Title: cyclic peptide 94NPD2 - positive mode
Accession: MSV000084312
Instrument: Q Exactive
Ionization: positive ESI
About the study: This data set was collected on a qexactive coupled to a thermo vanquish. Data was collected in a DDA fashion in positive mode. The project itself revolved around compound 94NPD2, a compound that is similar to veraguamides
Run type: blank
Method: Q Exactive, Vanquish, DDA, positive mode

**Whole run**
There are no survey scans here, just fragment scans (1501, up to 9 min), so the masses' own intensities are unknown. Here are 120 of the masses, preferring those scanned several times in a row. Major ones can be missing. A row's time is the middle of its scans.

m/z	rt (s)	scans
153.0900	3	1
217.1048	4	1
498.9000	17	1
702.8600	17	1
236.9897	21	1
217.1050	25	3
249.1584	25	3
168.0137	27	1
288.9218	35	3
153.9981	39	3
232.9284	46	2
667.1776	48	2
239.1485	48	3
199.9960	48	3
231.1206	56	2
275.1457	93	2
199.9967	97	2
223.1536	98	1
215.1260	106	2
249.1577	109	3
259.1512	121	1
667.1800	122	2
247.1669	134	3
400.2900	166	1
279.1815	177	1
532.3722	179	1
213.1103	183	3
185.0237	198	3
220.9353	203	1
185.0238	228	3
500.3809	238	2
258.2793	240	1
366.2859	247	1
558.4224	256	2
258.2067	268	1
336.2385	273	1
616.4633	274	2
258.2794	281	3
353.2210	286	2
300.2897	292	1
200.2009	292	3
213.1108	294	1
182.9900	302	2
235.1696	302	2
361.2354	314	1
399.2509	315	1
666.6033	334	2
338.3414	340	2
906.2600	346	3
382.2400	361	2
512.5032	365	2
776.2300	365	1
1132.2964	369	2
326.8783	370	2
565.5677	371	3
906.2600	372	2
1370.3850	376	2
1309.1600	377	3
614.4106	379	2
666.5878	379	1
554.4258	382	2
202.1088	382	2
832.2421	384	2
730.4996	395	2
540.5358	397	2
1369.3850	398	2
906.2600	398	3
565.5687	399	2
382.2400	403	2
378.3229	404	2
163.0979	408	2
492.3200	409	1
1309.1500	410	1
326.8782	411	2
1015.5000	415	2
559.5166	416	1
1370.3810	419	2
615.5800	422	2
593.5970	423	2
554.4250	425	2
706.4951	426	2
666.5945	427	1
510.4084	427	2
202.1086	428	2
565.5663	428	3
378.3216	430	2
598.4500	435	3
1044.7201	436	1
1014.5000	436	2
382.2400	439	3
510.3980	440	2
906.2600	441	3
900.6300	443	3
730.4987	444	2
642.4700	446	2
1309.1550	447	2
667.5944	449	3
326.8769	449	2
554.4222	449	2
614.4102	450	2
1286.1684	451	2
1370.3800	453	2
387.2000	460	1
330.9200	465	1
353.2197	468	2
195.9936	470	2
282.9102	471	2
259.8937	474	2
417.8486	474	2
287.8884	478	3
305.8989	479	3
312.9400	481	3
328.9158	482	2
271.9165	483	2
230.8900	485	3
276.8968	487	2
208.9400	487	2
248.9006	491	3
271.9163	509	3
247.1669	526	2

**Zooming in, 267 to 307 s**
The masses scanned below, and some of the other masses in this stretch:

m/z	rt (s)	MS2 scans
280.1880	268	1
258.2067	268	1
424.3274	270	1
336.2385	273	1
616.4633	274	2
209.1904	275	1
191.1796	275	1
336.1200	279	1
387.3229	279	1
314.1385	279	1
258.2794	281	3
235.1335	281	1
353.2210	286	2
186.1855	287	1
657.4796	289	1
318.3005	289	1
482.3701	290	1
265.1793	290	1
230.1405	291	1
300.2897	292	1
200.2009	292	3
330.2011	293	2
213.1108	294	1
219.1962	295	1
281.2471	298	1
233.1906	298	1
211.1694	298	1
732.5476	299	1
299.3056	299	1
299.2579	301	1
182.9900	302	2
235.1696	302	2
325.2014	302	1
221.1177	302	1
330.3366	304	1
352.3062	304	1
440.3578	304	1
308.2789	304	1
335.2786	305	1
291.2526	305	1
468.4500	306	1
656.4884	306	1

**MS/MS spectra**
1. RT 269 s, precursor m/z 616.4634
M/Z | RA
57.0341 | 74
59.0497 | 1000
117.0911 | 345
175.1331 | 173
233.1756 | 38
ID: Likely PPG (10), CC(O)COC(C)COC(C)COC(C)COC(C)COC(C)COC(C)COC(C)COC(C)COC(C)CO (C30H62O11, [M+NH4]+). Estimated probability 0.81. Class: Organooxygen compounds.
Ranked candidates for C30H62O11 [M+NH4]+: PPG (10), CC(O)COC(C)COC(C)COC(C)COC(C)COC(C)COC(C)COC(C)COC(C)COC(C)CO (0.81); CC(O)COC(C)COC(C)COC(C)COC(C)COCC(C)OCC(C)OCC(C)OCC(C)OCC(C)O (0.06); not listed (0.13)
Peaks: m/z 175.1331 C9H19O3+; m/z 117.0911 C6H13O2+; m/z 59.0497 C3H7O+; m/z 57.0341 C3H5O+

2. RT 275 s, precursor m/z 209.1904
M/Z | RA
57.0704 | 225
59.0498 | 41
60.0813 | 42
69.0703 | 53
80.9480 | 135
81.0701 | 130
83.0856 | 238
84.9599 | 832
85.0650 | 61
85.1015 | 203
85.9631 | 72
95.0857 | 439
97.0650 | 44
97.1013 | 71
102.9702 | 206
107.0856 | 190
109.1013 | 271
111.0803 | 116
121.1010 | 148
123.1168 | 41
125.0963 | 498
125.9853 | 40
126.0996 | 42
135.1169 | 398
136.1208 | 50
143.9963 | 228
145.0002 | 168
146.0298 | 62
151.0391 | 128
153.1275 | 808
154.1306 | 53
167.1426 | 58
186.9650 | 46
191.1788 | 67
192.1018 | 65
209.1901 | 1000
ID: The ion is C14H25O+. Estimated probability 0.97.
Peaks: m/z 209.1901 precursor; m/z 191.1788 C14H23+ (H2O lost); m/z 167.1426 C11H19O+ (C3H6 lost); m/z 153.1275 C10H17O+ (C4H8 lost); m/z 135.1169 C10H15+ (C4H10O lost); m/z 125.0963 C8H13O+ (C6H12 lost); m/z 123.1168 C9H15+ (C5H10O lost); m/z 121.1010 C9H13+ (C5H12O lost); m/z 111.0803 C7H11O+ (C7H14 lost); m/z 109.1013 C8H13+ (C6H12O lost); m/z 107.0856 C8H11+ (C6H14O lost); m/z 97.1013 C7H13+ (C7H12O lost); m/z 97.0650 C6H9O+ (C8H16 lost); m/z 95.0857 C7H11+ (C7H14O lost); m/z 85.1015 C6H13+ (C8H12O lost); m/z 85.0650 C5H9O+ (C9H16 lost); m/z 83.0856 C6H11+ (C8H14O lost); m/z 81.0701 C6H9+ (C8H16O lost); m/z 69.0703 C5H9+ (C9H16O lost); m/z 59.0498 C3H7O+ (C11H18 lost); m/z 57.0704 C4H9+ (C10H16O lost)

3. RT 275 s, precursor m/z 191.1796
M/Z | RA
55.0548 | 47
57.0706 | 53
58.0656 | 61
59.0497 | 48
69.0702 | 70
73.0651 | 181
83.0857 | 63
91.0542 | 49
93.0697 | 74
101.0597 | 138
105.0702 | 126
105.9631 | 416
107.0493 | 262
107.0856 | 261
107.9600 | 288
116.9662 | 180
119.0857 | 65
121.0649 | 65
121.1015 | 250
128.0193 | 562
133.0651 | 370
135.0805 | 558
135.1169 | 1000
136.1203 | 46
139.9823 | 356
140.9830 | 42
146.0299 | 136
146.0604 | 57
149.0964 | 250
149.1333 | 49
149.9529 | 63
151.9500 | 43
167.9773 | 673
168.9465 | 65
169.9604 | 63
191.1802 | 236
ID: Ion formula probably C14H23+. Some main peaks are unassigned, so the spectrum may be mixed.

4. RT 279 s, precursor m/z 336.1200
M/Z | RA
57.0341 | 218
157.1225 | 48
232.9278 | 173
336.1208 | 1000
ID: The ion is C18H19NNaO4+. Another ion of the same compound would help confirm this.

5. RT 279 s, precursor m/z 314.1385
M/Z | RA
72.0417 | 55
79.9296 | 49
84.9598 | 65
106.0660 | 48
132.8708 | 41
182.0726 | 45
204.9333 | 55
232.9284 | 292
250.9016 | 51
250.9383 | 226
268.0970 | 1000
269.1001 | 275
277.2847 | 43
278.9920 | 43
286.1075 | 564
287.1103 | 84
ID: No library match. Formula: undetermined. Mass differences fit C2H4 to 286.1075, C2H6O to 268.0970.

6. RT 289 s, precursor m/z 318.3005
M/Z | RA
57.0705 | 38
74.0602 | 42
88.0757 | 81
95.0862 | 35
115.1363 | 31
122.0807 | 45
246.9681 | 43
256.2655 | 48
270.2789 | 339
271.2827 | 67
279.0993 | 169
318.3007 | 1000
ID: Ion formula probably C18H40NO3+. Estimated probability 0.66.
Peaks: m/z 318.3007 precursor; m/z 270.2789 C17H36NO+ (CH4O2 lost); m/z 256.2655 C16H34NO+ (C2H6O2 lost); m/z 122.0807 C4H12NO3+ (C14H28 lost); m/z 95.0862 C7H11+; m/z 88.0757 C4H10NO+; m/z 74.0602 C3H8NO+; m/z 57.0705 C4H9+

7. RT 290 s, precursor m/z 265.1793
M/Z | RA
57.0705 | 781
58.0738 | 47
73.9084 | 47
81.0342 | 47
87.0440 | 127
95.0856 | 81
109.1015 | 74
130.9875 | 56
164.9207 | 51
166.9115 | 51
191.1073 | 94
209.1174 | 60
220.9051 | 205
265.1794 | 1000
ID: Likely formula C16H24O3 ([M+H]+, ion C16H25O3+). Estimated probability 0.90.
Ranked candidates for C16H24O3 [M+H]+: 2-(3,5-ditert-butyl-4-hydroxyphenyl)acetic acid, CC(C)(C)c1cc(CC(=O)O)cc(C(C)(C)C)c1O (0.17); Methyl 3,5-di-tert-butyl-4-hydroxybenzoate, COC(=O)c1cc(C(C)(C)C)c(O)c(C(C)(C)C)c1 (0.13); not listed (0.70)
Peaks: m/z 265.1794 precursor; m/z 209.1174 C12H17O3+ (C4H8 lost); m/z 191.1073 C12H15O2+ (C4H10O lost); m/z 109.1015 C8H13+ (C8H12O3 lost); m/z 95.0856 C7H11+ (C9H14O3 lost); m/z 87.0440 C4H7O2+ (C12H18O lost); m/z 81.0342 C5H5O+ (C11H20O2 lost); m/z 57.0705 C4H9+

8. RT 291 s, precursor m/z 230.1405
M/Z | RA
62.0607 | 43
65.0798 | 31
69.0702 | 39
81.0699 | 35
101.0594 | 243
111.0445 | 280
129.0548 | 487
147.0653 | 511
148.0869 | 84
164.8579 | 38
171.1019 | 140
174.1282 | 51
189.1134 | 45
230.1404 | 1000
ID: Ion formula probably C11H20NO4+. Estimated probability 0.75.
Peaks: m/z 230.1404 precursor; m/z 189.1134 C9H17O4+ (C2H3N lost); m/z 171.1019 C9H15O3+ (C2H5NO lost); m/z 147.0653 C6H11O4+ (C5H9N lost); m/z 129.0548 C6H9O3+ (C5H11NO lost); m/z 111.0445 C6H7O2+ (C5H13NO2 lost); m/z 101.0594 C5H9O2+ (C6H11NO2 lost); m/z 81.0699 C6H9+ (C5H11NO4 lost); m/z 69.0702 C5H9+ (C6H11NO4 lost); m/z 62.0607 C2H8NO+ (C9H12O3 lost)

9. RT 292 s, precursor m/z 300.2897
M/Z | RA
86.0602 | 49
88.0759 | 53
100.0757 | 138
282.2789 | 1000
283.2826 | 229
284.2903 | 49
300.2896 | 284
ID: Tentatively the lipid SPB 18:1;O2 (C18H37NO2, [M+H]+). Estimated probability 0.56.
Peaks: m/z 300.2896 precursor; m/z 282.2789 C18H36NO+ (H2O lost); m/z 100.0757 C5H10NO+; m/z 88.0759 C4H10NO+; m/z 86.0602 C4H8NO+

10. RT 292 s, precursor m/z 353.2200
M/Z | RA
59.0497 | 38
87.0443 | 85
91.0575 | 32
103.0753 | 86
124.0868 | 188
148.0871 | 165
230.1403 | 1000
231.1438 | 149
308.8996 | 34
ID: Likely magnesium adduct ion: MgC13H35N3O4S+. This scan alone may not settle the call. Estimated probability 0.67.

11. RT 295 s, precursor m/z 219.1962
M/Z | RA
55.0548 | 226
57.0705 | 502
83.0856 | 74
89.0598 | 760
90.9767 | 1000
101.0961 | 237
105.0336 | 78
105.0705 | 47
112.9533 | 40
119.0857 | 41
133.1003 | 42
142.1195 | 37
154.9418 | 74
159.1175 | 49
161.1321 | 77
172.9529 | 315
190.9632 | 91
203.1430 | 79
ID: Likely formula C12H26O3 ([M+H]+, ion C12H27O3+). Estimated probability 0.85. Class: Organooxygen compounds.
Ranked candidates for C12H26O3 [M+H]+: 1-[2-(2-butoxyethoxy)ethoxy]butane, CCCCOCCOCCOCCCC (0.52); not listed (0.48)
Peaks: m/z 101.0961 C6H13O+ (C6H14O2 lost); m/z 83.0856 C6H11+; m/z 57.0705 C4H9+ (C8H18O3 lost); m/z 55.0548 C4H7+

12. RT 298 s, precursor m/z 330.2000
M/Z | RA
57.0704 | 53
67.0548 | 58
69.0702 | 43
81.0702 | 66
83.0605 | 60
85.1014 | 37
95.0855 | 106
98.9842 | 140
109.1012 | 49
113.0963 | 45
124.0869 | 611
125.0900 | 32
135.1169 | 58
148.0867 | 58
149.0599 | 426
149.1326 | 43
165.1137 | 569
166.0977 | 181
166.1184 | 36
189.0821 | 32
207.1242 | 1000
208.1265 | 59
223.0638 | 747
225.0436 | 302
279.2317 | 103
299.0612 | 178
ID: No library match. Formula: undetermined. Low-mass fragments fit 67.0548 C5H7+, 57.0704 C4H9+.

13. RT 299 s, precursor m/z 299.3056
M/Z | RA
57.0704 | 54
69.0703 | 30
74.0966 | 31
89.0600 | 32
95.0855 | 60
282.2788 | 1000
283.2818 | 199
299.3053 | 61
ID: [M+H]+ of C18H38N2O; a weak lead is N-(2-aminoethyl)hexadecanamide, CCCCCCCCCCCCCCCC(=O)NCCN or something close to it. Estimated probability 0.59.
Peaks: m/z 299.3053 precursor; m/z 282.2788 C18H36NO+ (NH3 lost); m/z 95.0855 C7H11+; m/z 57.0704 C4H9+

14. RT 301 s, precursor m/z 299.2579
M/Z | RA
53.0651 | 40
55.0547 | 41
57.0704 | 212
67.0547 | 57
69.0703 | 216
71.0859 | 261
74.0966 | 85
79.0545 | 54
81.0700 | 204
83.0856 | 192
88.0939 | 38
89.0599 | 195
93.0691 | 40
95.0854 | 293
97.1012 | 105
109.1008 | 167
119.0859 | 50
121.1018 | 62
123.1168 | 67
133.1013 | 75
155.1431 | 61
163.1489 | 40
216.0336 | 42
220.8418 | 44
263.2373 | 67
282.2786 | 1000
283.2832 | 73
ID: Likely formula C18H34O3 ([M+H]+, ion C18H35O3+). Estimated probability 0.73.
Ranked candidates for C18H34O3 [M+H]+: FA 18:1+1O, CCCCCCCCC1OC1CCCCCCCC(=O)O (0.08); not listed (0.92)
Peaks: m/z 263.2373 C18H31O+ (2 H2O lost); m/z 155.1431 C10H19O+ (C8H16O2 lost); m/z 133.1013 C10H13+; m/z 123.1168 C9H15+ (C9H20O3 lost); m/z 121.1018 C9H13+; m/z 119.0859 C9H11+; m/z 109.1008 C8H13+ (C10H22O3 lost); m/z 97.1012 C7H13+; m/z 95.0854 C7H11+; m/z 93.0691 C7H9+; m/z 83.0856 C6H11+; m/z 81.0700 C6H9+; m/z 79.0545 C6H7+; m/z 71.0859 C5H11+; m/z 69.0703 C5H9+; m/z 67.0547 C5H7+; m/z 57.0704 C4H9+; m/z 55.0547 C4H7+

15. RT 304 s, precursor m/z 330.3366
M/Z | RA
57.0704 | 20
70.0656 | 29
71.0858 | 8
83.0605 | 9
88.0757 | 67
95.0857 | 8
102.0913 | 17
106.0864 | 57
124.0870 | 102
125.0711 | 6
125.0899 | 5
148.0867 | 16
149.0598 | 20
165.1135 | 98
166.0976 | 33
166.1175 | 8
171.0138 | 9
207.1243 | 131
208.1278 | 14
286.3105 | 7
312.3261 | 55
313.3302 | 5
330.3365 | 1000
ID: The ion is C20H44NO2+.

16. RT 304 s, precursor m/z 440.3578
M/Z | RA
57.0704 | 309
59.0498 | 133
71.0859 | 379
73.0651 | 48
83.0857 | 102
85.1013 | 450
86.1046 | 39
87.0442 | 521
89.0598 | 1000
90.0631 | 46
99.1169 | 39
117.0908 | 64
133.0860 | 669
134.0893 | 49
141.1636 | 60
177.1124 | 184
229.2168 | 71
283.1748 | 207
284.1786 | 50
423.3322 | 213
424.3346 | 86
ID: Likely formula C22H46O7 ([M+NH4]+, ion C22H50NO7+). Estimated probability 0.98.
Ranked candidates for C22H46O7 [M+NH4]+: CCCCCCCCCCOCCOCCOCCOCCOCCOCCO (0.44); CC(C)CCCCCCCOCCOCCOCCOCCOCCOCCO (0.07); not listed (0.49)
Peaks: m/z 423.3322 C22H47O7+ (NH3 lost); m/z 283.1748 C12H27O7+ (C10H23N lost); m/z 229.2168 C14H29O2+; m/z 177.1124 C8H17O4+; m/z 141.1636 C10H21+; m/z 133.0860 C6H13O3+; m/z 117.0908 C6H13O2+; m/z 89.0598 C4H9O2+; m/z 87.0442 C4H7O2+; m/z 85.1013 C6H13+; m/z 83.0857 C6H11+; m/z 73.0651 C4H9O+; m/z 71.0859 C5H11+; m/z 59.0498 C3H7O+; m/z 57.0704 C4H9+

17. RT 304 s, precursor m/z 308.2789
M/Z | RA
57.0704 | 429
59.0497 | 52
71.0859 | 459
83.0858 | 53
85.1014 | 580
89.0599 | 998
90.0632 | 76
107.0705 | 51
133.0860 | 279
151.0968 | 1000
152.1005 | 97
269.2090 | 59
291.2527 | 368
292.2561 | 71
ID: Likely formula C16H34O4 ([M+NH4]+, ion C16H38NO4+). Estimated probability 0.97. Class: Organooxygen compounds.
Ranked candidates for C16H34O4 [M+NH4]+: 2-[2-(2-decoxyethoxy)ethoxy]ethanol, CCCCCCCCCCOCCOCCOCCO (0.49); 2-[2-[2-(8-methylnonoxy)ethoxy]ethoxy]ethanol, CC(C)CCCCCCCOCCOCCOCCO (0.14); 2-[2-[2-(3-methylnonoxy)ethoxy]ethoxy]ethanol, CCCCCCC(C)CCOCCOCCOCCO (0.06); 2-[2-[2-(7-methylnonoxy)ethoxy]ethoxy]ethanol, CCC(C)CCCCCCOCCOCCOCCO (0.04); not listed (0.27)
Peaks: m/z 291.2527 C16H35O4+ (NH3 lost); m/z 151.0968 C6H15O4+ (C10H23N lost); m/z 107.0705 C4H11O3+; m/z 85.1014 C6H13+; m/z 83.0858 C6H11+; m/z 71.0859 C5H11+; m/z 59.0497 C3H7O+; m/z 57.0704 C4H9+

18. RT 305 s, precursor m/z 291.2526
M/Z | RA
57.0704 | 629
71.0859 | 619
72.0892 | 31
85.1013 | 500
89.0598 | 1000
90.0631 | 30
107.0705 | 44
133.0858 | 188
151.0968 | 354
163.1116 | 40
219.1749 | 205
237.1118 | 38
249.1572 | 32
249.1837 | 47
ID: Comes out with scan 17, and together they fit one molecule, C16H34O4, as [M+NH4]+ there and [M+H]+ here. [M+H]+ of C16H34O4; a weak lead is 2-[2-(2-decoxyethoxy)ethoxy]ethanol, CCCCCCCCCCOCCOCCOCCO or something close to it. Estimated probability 0.53.
Peaks: m/z 151.0968 C6H15O4+ (C10H20 lost); m/z 107.0705 C4H11O3+ (C12H24O lost); m/z 85.1013 C6H13+; m/z 71.0859 C5H11+; m/z 57.0704 C4H9+

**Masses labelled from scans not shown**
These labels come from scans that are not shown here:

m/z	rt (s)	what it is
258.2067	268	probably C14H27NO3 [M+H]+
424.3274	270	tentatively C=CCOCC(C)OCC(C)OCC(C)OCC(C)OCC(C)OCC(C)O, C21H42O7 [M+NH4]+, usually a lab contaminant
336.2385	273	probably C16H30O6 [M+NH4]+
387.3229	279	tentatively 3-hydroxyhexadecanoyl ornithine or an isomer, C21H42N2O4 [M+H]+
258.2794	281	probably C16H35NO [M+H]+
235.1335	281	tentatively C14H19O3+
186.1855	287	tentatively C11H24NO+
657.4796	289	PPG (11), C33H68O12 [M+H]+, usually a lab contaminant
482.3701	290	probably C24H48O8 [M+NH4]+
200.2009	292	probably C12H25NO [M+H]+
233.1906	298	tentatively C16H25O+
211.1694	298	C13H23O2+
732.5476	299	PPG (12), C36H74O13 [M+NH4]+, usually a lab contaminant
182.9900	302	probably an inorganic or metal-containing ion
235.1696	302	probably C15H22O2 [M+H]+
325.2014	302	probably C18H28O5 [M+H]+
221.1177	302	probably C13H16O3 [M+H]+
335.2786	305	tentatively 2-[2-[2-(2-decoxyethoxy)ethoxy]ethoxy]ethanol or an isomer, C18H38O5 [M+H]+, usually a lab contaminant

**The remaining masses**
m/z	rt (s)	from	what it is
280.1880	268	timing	probably [M+Na]+ of the molecule that gives 258.2067 (C14H27NO3)
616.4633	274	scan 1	likely PPG (10), C30H62O11 [M+NH4]+, usually a lab contaminant
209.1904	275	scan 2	C14H25O+
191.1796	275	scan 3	tentatively C14H23+ (the spectrum may be mixed)
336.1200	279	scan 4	probably C18H19NNaO4+
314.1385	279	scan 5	not assigned
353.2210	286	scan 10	probably a magnesium adduct ion
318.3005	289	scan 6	tentatively C18H40NO3+
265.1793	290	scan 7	probably C16H24O3 [M+H]+
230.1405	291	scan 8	tentatively C11H20NO4+
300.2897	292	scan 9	tentatively SPB 18:1;O2, C18H37NO2 [M+H]+
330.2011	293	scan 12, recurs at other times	not assigned (perhaps background, or a peak's tail)
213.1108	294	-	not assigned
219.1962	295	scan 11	probably C12H26O3 [M+H]+
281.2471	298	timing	probably [M+H-H2O]+ of the molecule that gives 299.2579 (C18H34O3)
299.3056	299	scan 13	tentatively N-(2-aminoethyl)hexadecanamide or an isomer, C18H38N2O [M+H]+, usually a lab contaminant
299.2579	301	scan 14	probably C18H34O3 [M+H]+
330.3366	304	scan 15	probably C20H44NO2+
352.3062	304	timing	probably [M+NH4]+ of the molecule that gives 335.2786 (C18H38O5), usually a lab contaminant
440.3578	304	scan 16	probably C22H46O7 [M+NH4]+
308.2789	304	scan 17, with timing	probably [M+NH4]+ of the molecule that gives 291.2526 (tentatively 2-[2-(2-decoxyethoxy)ethoxy]ethanol or an isomer), usually a lab contaminant
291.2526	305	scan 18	tentatively 2-[2-(2-decoxyethoxy)ethoxy]ethanol or an isomer, C16H34O4 [M+H]+, usually a lab contaminant
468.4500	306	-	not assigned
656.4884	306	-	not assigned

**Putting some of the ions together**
- At 268 s, 2 masses probably come from one molecule, C14H27NO3: 258.2067 [M+H]+ and 280.1880 [M+Na]+.
- At 301 s, 2 masses probably come from one molecule, C18H34O3: 299.2579 [M+H]+ and 281.2471 [M+H-H2O]+.
- At 305 s, 2 masses probably come from one molecule, tentatively 2-[2-[2-(2-decoxyethoxy)ethoxy]ethoxy]ethanol or an isomer (C18H38O5), usually a lab contaminant: 335.2786 [M+H]+ and 352.3062 [M+NH4]+.
- At 305 s, 2 masses probably come from one molecule, tentatively 2-[2-(2-decoxyethoxy)ethoxy]ethanol or an isomer (C16H34O4), usually a lab contaminant: 291.2526 [M+H]+ and 308.2789 [M+NH4]+.